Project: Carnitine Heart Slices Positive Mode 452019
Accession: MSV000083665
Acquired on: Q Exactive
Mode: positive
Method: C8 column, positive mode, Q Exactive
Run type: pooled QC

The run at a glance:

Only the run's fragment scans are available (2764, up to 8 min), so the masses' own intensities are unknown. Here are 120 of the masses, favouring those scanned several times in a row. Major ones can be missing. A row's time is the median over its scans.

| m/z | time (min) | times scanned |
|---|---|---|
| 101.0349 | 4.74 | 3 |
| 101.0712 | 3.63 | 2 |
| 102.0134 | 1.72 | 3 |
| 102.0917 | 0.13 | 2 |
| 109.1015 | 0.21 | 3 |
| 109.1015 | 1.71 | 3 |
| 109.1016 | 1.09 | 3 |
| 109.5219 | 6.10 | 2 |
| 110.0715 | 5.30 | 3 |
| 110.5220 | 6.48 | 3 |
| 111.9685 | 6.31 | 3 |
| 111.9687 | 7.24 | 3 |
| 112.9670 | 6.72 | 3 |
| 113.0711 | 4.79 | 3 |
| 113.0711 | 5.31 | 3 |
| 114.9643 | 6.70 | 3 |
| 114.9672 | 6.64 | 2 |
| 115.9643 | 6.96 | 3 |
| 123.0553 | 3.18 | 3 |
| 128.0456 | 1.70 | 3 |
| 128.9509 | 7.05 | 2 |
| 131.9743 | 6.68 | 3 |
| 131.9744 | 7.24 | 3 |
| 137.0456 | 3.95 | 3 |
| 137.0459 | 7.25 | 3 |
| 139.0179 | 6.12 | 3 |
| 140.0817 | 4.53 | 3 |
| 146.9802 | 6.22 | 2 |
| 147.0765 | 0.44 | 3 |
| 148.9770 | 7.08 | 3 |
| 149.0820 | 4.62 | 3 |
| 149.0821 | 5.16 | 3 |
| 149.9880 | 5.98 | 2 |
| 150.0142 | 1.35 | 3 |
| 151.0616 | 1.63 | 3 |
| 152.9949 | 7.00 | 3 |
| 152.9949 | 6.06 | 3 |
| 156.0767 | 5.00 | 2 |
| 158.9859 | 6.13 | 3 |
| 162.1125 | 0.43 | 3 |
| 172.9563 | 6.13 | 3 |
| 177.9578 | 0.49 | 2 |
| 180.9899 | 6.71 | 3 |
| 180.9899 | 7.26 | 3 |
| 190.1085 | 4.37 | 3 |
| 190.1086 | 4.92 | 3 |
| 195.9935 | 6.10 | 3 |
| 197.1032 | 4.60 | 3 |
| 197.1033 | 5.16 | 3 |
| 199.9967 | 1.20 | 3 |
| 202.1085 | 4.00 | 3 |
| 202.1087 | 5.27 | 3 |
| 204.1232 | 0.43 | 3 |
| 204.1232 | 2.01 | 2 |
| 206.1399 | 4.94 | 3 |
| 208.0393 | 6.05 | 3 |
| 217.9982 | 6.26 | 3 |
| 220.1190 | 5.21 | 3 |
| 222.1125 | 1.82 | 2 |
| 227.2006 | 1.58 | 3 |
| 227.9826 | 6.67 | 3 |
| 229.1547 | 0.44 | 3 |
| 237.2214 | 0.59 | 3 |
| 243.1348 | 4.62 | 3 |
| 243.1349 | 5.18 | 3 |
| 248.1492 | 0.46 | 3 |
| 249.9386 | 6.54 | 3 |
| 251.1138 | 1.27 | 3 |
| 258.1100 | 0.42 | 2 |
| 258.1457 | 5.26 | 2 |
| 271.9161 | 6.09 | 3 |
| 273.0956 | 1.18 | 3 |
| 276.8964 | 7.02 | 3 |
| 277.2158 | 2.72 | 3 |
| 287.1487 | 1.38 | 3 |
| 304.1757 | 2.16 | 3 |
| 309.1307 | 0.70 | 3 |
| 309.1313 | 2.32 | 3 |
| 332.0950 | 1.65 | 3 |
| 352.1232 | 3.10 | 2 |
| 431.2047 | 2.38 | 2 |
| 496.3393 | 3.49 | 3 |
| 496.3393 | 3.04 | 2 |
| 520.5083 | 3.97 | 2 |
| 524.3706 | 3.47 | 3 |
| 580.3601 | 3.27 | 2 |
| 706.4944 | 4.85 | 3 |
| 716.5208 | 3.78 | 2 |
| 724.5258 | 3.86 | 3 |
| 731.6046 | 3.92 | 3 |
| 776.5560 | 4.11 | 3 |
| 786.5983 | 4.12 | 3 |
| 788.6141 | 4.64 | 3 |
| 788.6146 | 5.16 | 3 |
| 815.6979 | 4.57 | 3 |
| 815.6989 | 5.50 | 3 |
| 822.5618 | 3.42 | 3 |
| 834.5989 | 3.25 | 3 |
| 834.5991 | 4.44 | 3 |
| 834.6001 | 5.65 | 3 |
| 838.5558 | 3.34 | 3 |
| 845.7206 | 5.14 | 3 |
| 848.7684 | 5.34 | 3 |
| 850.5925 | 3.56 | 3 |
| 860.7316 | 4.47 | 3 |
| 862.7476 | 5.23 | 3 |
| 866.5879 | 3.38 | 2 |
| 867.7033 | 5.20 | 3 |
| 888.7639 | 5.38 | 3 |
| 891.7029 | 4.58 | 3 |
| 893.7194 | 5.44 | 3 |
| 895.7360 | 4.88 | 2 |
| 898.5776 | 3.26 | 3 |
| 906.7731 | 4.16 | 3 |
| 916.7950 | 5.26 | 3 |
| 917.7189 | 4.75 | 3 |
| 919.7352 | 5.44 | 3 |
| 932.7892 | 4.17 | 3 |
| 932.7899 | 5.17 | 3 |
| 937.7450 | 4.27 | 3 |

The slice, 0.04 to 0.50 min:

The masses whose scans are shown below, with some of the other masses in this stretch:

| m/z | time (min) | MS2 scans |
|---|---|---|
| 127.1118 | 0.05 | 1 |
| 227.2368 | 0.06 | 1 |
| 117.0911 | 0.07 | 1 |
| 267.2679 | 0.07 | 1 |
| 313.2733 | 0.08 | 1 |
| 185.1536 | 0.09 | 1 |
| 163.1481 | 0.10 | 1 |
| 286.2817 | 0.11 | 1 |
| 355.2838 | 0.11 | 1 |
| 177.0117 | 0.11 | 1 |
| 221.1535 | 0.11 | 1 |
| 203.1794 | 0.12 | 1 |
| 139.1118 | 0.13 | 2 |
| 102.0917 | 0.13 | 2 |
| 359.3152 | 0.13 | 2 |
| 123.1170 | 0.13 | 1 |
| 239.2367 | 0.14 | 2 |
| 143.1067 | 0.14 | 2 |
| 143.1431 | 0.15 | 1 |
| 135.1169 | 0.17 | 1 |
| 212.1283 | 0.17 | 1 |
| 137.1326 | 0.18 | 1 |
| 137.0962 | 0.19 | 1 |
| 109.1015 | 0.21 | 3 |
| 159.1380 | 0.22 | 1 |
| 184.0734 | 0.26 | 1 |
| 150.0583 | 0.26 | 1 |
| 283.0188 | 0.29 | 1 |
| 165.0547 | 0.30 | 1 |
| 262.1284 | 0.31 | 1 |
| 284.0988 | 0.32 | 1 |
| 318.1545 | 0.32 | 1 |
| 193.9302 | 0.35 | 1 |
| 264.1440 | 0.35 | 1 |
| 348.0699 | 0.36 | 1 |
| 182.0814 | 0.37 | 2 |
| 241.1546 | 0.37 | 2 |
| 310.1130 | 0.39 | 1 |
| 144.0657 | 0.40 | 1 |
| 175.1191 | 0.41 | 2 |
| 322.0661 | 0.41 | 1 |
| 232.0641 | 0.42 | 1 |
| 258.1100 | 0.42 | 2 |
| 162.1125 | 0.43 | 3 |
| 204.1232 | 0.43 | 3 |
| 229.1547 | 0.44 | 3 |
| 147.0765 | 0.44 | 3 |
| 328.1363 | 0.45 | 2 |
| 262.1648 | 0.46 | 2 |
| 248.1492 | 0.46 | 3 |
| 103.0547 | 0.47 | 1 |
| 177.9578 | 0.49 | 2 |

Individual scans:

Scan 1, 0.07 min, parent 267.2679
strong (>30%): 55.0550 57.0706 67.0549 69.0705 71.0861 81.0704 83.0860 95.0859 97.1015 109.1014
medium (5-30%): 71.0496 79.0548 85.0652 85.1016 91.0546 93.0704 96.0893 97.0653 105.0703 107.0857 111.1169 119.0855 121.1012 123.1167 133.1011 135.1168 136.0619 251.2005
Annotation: Ion formula C18H35O+; adduct and structure open.
Peaks: 135.1168: C10H15+; 123.1167: C9H15+; 121.1012: C9H13+; 111.1169: C8H15+; 109.1014: C8H13+; 107.0857: C8H11+; 97.1015: C7H13+; 97.0653: C6H9O+; 95.0859: C7H11+; 93.0704: C7H9+; 85.1016: C6H13+; 85.0652: C5H9O+; 83.0860: C6H11+; 81.0704: C6H9+; 79.0548: C6H7+; 71.0861: C5H11+; 71.0496: C4H7O+; 69.0705: C5H9+; 67.0549: C5H7+; 57.0706: C4H9+; 55.0550: C4H7+

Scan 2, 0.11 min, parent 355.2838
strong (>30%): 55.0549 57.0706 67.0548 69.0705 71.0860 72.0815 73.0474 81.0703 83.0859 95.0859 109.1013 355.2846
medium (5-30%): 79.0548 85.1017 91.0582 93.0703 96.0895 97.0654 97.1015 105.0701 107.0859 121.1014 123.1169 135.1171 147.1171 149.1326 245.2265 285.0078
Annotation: Ion formula C21H39O4+; adduct and structure open.
Peaks: 355.2846: C21H39O4+ precursor; 245.2265: C18H29+; 149.1326: C11H17+; 147.1171: C11H15+; 135.1171: C10H15+; 123.1169: C9H15+; 121.1014: C9H13+; 109.1013: C8H13+; 107.0859: C8H11+; 105.0701: C8H9+; 97.1015: C7H13+; 97.0654: C6H9O+; 95.0859: C7H11+; 93.0703: C7H9+; 85.1017: C6H13+; 83.0859: C6H11+; 81.0703: C6H9+; 79.0548: C6H7+; 71.0860: C5H11+; 69.0705: C5H9+; 67.0548: C5H7+; 57.0706: C4H9+; 55.0549: C4H7+

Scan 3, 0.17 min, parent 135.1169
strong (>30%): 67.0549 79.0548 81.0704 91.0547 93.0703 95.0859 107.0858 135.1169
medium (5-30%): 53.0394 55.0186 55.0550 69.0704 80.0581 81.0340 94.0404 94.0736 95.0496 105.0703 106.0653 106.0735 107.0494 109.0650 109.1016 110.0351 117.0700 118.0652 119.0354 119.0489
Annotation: Ion formula C10H15+; adduct and structure open.
Peaks: 135.1169: C10H15+ precursor; 109.1016: C8H13+ loss of C2H2; 107.0858: C8H11+ loss of C2H4; 105.0703: C8H9+ loss of C2H6; 95.0859: C7H11+ loss of C3H4; 93.0703: C7H9+ loss of C3H6; 91.0547: C7H7+ loss of C3H8; 81.0704: C6H9+ loss of C4H6; 79.0548: C6H7+ loss of C4H8; 69.0704: C5H9+ loss of C5H6; 67.0549: C5H7+ loss of C5H8; 55.0550: C4H7+ loss of C6H8; 53.0394: C4H5+ loss of C6H10

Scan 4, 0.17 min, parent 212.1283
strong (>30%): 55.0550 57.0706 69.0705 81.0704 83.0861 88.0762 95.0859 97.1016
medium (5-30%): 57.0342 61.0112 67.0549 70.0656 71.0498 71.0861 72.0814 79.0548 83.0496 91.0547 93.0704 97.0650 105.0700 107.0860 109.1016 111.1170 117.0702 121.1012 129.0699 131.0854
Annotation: Ion formula probably C11H18NO3+.
Peaks: 131.0854: C10H11+; 129.0699: C10H9+; 121.1012: C9H13+ loss of C2H5NO3; 117.0702: C9H9+; 111.1170: C8H15+; 109.1016: C8H13+; 107.0860: C8H11+; 105.0700: C8H9+; 97.1016: C7H13+; 97.0650: C6H9O+; 95.0859: C7H11+; 93.0704: C7H9+; 91.0547: C7H7+; 88.0762: C4H10NO+; 83.0861: C6H11+; 83.0496: C5H7O+; 81.0704: C6H9+; 79.0548: C6H7+; 72.0814: C4H10N+; 71.0861: C5H11+; 71.0498: C4H7O+; 70.0656: C4H8N+; 69.0705: C5H9+; 67.0549: C5H7+; 57.0706: C4H9+; 57.0342: C3H5O+; 55.0550: C4H7+

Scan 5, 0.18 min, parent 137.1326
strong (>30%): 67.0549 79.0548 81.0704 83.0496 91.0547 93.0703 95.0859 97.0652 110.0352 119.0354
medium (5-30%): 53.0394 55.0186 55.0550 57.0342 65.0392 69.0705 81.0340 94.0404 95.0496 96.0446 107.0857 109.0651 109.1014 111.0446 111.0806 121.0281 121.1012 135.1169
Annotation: Ion formula C10H17+; adduct and structure open.
Peaks: 121.1012: C9H13+ loss of CH4; 109.1014: C8H13+ loss of C2H4; 107.0857: C8H11+ loss of C2H6; 95.0859: C7H11+ loss of C3H6; 93.0703: C7H9+ loss of C3H8; 81.0704: C6H9+ loss of C4H8; 79.0548: C6H7+ loss of C4H10; 69.0705: C5H9+ loss of C5H8; 67.0549: C5H7+ loss of C5H10; 65.0392: C5H5+ loss of C5H12; 55.0550: C4H7+ loss of C6H10; 53.0394: C4H5+ loss of C6H12

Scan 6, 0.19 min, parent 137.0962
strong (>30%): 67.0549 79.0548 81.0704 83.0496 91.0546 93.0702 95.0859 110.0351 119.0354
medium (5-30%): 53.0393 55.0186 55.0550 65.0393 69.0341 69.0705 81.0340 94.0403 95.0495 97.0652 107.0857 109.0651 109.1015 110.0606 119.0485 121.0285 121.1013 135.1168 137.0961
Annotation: Ion formula C9H13O+; adduct and structure open.
Peaks: 137.0961: C9H13O+ precursor; 109.1015: C8H13+ loss of CO; 109.0651: C7H9O+ loss of C2H4; 107.0857: C8H11+ loss of CH2O; 97.0652: C6H9O+ loss of C3H4; 95.0859: C7H11+ loss of C2H2O; 95.0495: C6H7O+ loss of C3H6; 93.0702: C7H9+ loss of C2H4O; 91.0546: C7H7+ loss of C2H6O; 83.0496: C5H7O+ loss of C4H6; 81.0704: C6H9+ loss of C3H4O; 81.0340: C5H5O+ loss of C4H8; 79.0548: C6H7+ loss of C3H6O; 69.0705: C5H9+ loss of C4H4O; 69.0341: C4H5O+ loss of C5H8; 67.0549: C5H7+ loss of C4H6O; 65.0393: C5H5+ loss of C4H8O; 55.0550: C4H7+ loss of C5H6O; 55.0186: C3H3O+ loss of C6H10; 53.0393: C4H5+ loss of C5H8O

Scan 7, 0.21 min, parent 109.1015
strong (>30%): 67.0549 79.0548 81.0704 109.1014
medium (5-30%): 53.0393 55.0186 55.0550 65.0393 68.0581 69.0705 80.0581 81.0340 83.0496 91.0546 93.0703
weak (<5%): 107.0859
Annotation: Ion formula C8H13+; adduct and structure open.
Peaks: 109.1014: C8H13+ precursor; 93.0703: C7H9+ loss of CH4; 81.0704: C6H9+ loss of C2H4; 79.0548: C6H7+ loss of C2H6; 69.0705: C5H9+ loss of C3H4; 67.0549: C5H7+ loss of C3H6; 65.0393: C5H5+ loss of C3H8; 55.0550: C4H7+ loss of C4H6; 53.0393: C4H5+ loss of C4H8

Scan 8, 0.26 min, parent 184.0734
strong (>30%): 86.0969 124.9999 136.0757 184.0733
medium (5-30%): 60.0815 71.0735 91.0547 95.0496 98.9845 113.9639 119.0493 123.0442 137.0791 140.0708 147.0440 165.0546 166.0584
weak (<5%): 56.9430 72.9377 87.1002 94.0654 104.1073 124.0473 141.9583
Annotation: Best structure, with high confidence: Phosphocholine, C[N+](C)(C)CCOP(=O)([O-])O (C5H15NO4P, [M]+).
Possible structures for C5H14NO4P [M]+ (probability): 94% Phosphocholine, C[N+](C)(C)CCOP(=O)([O-])O; 6% something else
Peaks: 184.0733: C5H15NO4P+ precursor; 124.9999: C2H6O4P+ loss of C3H9N; 104.1073: C5H14NO+ choline; 98.9845: H4O4P+ loss of C5H11N; 86.0969: C5H12N+ loss of H3PO4; 60.0815: C3H10N+ protonated trimethylamine

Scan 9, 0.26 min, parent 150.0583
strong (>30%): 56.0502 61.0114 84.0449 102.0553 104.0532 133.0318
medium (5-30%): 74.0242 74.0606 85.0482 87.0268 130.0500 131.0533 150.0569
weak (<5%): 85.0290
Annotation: [M+H]+ of C5H11NO2S. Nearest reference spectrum Methionine, CSCCC(N)C(=O)O; the fit is partial, so an isomer is as likely.
Peaks: 133.0318: C5H9O2S+ loss of NH3; 104.0532: C4H10NS+ loss of CH2O2; 102.0553: C4H8NO2+ loss of CH4S; 87.0268: C4H7S+ loss of CH5NO2; 85.0290: C4H5O2+; 84.0449: C4H6NO+; 74.0606: C3H8NO+ loss of C2H4OS; 74.0242: C2H4NO2+ loss of C3H8S; 61.0114: C2H5S+ loss of C3H7NO2; 56.0502: C3H6N+ loss of C2H6O2S

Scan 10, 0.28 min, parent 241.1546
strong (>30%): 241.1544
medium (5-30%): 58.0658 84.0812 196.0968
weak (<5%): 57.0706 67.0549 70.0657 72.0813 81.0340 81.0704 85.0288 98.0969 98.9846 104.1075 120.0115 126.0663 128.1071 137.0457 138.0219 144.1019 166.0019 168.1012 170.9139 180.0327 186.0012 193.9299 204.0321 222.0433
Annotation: Ion formula C12H21N2O3+; adduct and structure open.
Peaks: 241.1544: C12H21N2O3+ precursor; 196.0968: C10H14NO3+ loss of C2H7N; 144.1019: C7H14NO2+ loss of C5H7NO; 128.1071: C7H14NO+; 104.1075: C5H14NO+; 98.0969: C6H12N+; 85.0288: C4H5O2+; 84.0812: C5H10N+; 81.0704: C6H9+; 81.0340: C5H5O+; 72.0813: C4H10N+; 70.0657: C4H8N+; 67.0549: C5H7+; 58.0658: C3H8N+; 57.0706: C4H9+

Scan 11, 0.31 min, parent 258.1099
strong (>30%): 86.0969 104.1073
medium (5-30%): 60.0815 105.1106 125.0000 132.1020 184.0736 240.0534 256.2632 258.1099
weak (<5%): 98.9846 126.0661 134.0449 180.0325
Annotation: [M+H]+ of C8H20NO6P. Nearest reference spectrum Glycero-3-phosphocholine, C[N+](C)(C)CCOP(=O)([O-])OCC(O)CO; the fit is partial, so an isomer is as likely.
Peaks: 258.1099: C8H21NO6P+ precursor; 184.0736: C5H15NO4P+ loss of C3H6O2; 125.0000: C2H6O4P+; 104.1073: C5H14NO+; 98.9846: H4O4P+; 86.0969: C5H12N+; 60.0815: C3H10N+

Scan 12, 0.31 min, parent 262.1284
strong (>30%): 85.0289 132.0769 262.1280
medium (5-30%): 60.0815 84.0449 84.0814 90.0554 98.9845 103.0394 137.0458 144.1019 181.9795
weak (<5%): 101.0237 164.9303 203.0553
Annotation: Lipid: CAR 4:1;O2 (C11H19NO6, [M+H]+).
Peaks: 262.1280: C11H20NO6+ precursor; 203.0553: C8H11O6+ loss of C3H9N; 144.1019: C7H14NO2+; 137.0458: C4H9O5+; 103.0394: C4H7O3+; 101.0237: C4H5O3+; 90.0554: C3H8NO2+; 85.0289: C4H5O2+; 84.0814: C5H10N+; 84.0449: C4H6NO+; 60.0815: C3H10N+

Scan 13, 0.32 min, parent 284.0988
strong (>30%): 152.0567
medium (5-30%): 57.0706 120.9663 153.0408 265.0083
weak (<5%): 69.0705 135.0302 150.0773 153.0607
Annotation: Likely formula C10H13N5O5 ([M+H]+, ion C10H14N5O5+).
Possible structures for C10H13N5O5 [M+H]+ (probability): 30% Guanosine, Nc1nc2c(ncn2C2OC(CO)C(O)C2O)c(=O)[nH]1; 5% O=c1[nH]c(NC2OCC(O)C(O)C2O)nc2nc[nH]c12; 65% something else
Peaks: 153.0408: C5H5N4O2+; 152.0567: C5H6N5O+; 135.0302: C5H3N4O+; 69.0705: C5H9+; 57.0706: C4H9+

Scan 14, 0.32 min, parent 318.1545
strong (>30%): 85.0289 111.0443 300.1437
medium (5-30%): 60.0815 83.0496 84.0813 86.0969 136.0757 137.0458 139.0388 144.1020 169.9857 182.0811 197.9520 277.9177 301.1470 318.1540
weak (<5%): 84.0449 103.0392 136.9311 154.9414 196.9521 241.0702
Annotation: Ion formula probably C14H24NO7+.
Peaks: 318.1540: C14H24NO7+ precursor; 300.1437: C14H22NO6+ loss of H2O; 241.0702: C11H13O6+; 182.0811: C9H12NO3+; 144.1020: C7H14NO2+; 139.0388: C7H7O3+; 137.0458: C4H9O5+; 136.0757: C8H10NO+; 111.0443: C6H7O2+; 103.0392: C4H7O3+; 86.0969: C5H12N+; 85.0289: C4H5O2+; 84.0813: C5H10N+; 84.0449: C4H6NO+; 83.0496: C5H7O+; 60.0815: C3H10N+

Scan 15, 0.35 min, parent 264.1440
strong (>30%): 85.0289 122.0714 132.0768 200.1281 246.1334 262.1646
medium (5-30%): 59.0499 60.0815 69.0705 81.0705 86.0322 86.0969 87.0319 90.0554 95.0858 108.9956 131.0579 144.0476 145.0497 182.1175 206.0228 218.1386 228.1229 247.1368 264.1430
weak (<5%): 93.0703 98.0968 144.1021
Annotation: [M+H]+ of CAR 4:0;O2, C11H21NO6 (rule-based lipid annotation). The places of the oxygens and of any double bond are not determined.
Peaks: 264.1430: C11H22NO6+ precursor; 246.1334: C11H20NO5+ loss of H2O; 228.1229: C11H18NO4+ loss of 2 H2O; 218.1386: C10H20NO4+ loss of CH2O2; 200.1281: C10H18NO3+ loss of CH2O2 + H2O; 182.1175: C10H16NO2+; 145.0497: C6H9O4+; 144.1021: C7H14NO2+; 98.0968: C6H12N+; 95.0858: C7H11+; 93.0703: C7H9+; 90.0554: C3H8NO2+; 86.0969: C5H12N+; 85.0289: C4H5O2+; 81.0705: C6H9+; 69.0705: C5H9+; 60.0815: C3H10N+; 59.0499: C3H7O+

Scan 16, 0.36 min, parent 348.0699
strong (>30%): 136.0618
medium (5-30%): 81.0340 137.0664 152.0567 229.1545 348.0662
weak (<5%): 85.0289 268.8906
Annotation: Level 3: C10H14N5O7P | [M+H]+ | adenosine 5'-monophosphate or isomer | Nc1ncnc2c1ncn2C1OC(COP(=O)(O)O)C(O)C1O Could also be 3'-AMP (Nc1ncnc2c1ncn2C1OC(CO)C(OP(=O)(O)O)C1O).
Peaks: 136.0618: C5H6N5+

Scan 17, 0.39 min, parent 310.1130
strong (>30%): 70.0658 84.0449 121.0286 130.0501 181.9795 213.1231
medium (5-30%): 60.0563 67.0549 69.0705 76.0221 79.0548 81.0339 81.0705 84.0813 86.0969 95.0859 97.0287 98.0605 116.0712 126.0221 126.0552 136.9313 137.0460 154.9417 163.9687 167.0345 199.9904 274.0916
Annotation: Tentatively N-acetylneuraminate, CC(=O)NC1C(O)CC(O)(C(=O)O)OC1C(O)C(O)CO or a related isomer (C11H19NO9, [M+H]+).
Possible structures for C11H19NO9 [M+H]+ (probability): 30% N-acetylneuraminate, CC(=O)NC1C(O)CC(O)(C(=O)O)OC1C(O)C(O)CO; 8% Aceneuramic acid, CC(=O)NC(C(O)CC(=O)C(=O)O)C(O)C(O)C(O)CO; 62% something else
Peaks: 274.0916: C11H16NO7+ loss of 2 H2O; 167.0345: C8H7O4+; 130.0501: C5H8NO3+; 126.0552: C6H8NO2+; 121.0286: C7H5O2+; 116.0712: C5H10NO2+; 98.0605: C5H8NO+; 97.0287: C5H5O2+; 95.0859: C7H11+; 86.0969: C5H12N+; 84.0813: C5H10N+; 84.0449: C4H6NO+; 81.0705: C6H9+; 81.0339: C5H5O+; 79.0548: C6H7+; 70.0658: C4H8N+; 69.0705: C5H9+; 67.0549: C5H7+

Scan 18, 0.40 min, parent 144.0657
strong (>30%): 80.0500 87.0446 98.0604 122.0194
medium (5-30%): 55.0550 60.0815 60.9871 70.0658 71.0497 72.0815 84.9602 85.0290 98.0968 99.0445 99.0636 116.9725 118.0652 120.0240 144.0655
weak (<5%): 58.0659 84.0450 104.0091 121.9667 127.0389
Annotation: Ion formula C6H10NO3+; adduct and structure open.
Peaks: 144.0655: C6H10NO3+ precursor; 127.0389: C6H7O3+ loss of NH3; 99.0445: C5H7O2+ loss of CH3NO; 98.0604: C5H8NO+ loss of CH2O2; 87.0446: C4H7O2+ loss of C2H3NO; 85.0290: C4H5O2+ loss of C2H5NO; 84.0450: C4H6NO+ loss of C2H4O2; 80.0500: C5H6N+ loss of CH2O2 + H2O; 72.0815: C4H10N+ loss of C2O3; 71.0497: C4H7O+ loss of C2H3NO2; 70.0658: C4H8N+ loss of C2H2O3; 60.0815: C3H10N+ loss of C3O3; 58.0659: C3H8N+ loss of C3H2O3; 55.0550: C4H7+ loss of C2H3NO3

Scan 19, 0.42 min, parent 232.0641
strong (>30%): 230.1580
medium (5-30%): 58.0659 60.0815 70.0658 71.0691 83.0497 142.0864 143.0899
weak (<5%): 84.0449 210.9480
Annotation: Small ions: 83.0497 C5H7O+, 70.0658 C4H8N+, 60.0815 C3H10N+, 58.0659 C3H8N+. Often a marker: 70.0658 (proline immonium); isomers are possible. No confident formula. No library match.

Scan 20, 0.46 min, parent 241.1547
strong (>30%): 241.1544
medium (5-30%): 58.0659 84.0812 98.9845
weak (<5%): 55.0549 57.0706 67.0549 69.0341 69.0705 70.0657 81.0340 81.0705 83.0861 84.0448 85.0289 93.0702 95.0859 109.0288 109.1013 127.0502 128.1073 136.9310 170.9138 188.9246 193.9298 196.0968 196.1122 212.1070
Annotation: Ion formula probably C12H21N2O3+. A better scan would help confirm this.
Peaks: 241.1544: C12H21N2O3+ precursor; 196.0968: C10H14NO3+ loss of C2H7N; 128.1073: C7H14NO+; 127.0502: C5H7N2O2+; 109.1013: C8H13+; 109.0288: C6H5O2+; 95.0859: C7H11+; 93.0702: C7H9+; 85.0289: C4H5O2+; 84.0812: C5H10N+; 84.0448: C4H6NO+; 83.0861: C6H11+; 81.0705: C6H9+; 81.0340: C5H5O+; 70.0657: C4H8N+; 69.0705: C5H9+; 69.0341: C4H5O+; 67.0549: C5H7+; 58.0659: C3H8N+; 57.0706: C4H9+; 55.0549: C4H7+

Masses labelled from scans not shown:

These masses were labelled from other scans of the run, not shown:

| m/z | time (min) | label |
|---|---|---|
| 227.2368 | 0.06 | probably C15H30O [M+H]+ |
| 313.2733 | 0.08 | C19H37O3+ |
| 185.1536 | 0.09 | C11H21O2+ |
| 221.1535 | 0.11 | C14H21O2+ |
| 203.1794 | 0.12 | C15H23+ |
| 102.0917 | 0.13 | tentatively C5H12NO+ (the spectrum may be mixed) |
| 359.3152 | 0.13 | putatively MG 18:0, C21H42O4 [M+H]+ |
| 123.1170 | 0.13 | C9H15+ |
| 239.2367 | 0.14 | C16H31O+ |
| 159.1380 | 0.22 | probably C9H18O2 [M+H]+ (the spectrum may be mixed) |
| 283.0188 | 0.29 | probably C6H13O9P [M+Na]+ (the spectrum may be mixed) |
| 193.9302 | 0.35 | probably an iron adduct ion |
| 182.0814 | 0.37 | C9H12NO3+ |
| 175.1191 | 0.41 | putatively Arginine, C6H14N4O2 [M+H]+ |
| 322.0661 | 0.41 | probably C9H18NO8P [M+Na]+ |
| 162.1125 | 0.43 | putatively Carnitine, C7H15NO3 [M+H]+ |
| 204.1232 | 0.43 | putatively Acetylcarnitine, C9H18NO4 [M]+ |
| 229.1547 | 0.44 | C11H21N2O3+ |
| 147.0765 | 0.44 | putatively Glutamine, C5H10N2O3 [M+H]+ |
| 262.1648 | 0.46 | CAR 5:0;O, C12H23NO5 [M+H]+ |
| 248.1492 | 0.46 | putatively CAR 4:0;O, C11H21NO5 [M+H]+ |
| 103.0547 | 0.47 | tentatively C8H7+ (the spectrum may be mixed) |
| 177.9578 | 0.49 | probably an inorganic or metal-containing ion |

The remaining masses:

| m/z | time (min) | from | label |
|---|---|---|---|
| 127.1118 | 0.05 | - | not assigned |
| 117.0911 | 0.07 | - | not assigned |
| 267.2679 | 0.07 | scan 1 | C18H35O+ |
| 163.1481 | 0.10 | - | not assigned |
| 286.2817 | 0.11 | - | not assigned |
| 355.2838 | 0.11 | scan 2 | C21H39O4+ |
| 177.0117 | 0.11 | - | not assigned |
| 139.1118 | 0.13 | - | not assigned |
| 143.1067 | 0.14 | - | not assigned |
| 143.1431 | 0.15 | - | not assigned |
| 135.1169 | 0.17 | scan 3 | C10H15+ |
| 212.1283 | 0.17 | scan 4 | tentatively C11H18NO3+ |
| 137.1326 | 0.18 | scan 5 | C10H17+ |
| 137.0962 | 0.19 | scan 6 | C9H13O+ |
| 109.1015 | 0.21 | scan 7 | C8H13+ |
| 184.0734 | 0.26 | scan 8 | Phosphocholine, C5H15NO4P [M]+ |
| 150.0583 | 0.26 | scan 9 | tentatively Methionine or an isomer, C5H11NO2S [M+H]+ |
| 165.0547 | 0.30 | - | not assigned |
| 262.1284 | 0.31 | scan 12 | CAR 4:1;O2, C11H19NO6 [M+H]+ |
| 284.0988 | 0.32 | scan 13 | probably C10H13N5O5 [M+H]+ |
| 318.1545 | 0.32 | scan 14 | tentatively C14H24NO7+ |
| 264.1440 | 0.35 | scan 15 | CAR 4:0;O2, C11H21NO6 [M+H]+ |
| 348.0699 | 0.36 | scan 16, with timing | tentatively adenosine 5'-monophosphate or an isomer, C10H14N5O7P [M+H]+, though it may just be [M+K]+ of the molecule that gives 310.1130 (tentatively N-acetylneuraminate or an isomer) |
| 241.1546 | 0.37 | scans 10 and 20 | C12H21N2O3+ |
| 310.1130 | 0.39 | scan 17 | tentatively N-acetylneuraminate or an isomer, C11H19NO9 [M+H]+ |
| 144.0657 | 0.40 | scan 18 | C6H10NO3+ |
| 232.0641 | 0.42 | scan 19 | not assigned |
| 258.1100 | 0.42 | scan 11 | tentatively Glycero-3-phosphocholine or an isomer, C8H20NO6P [M+H]+ |
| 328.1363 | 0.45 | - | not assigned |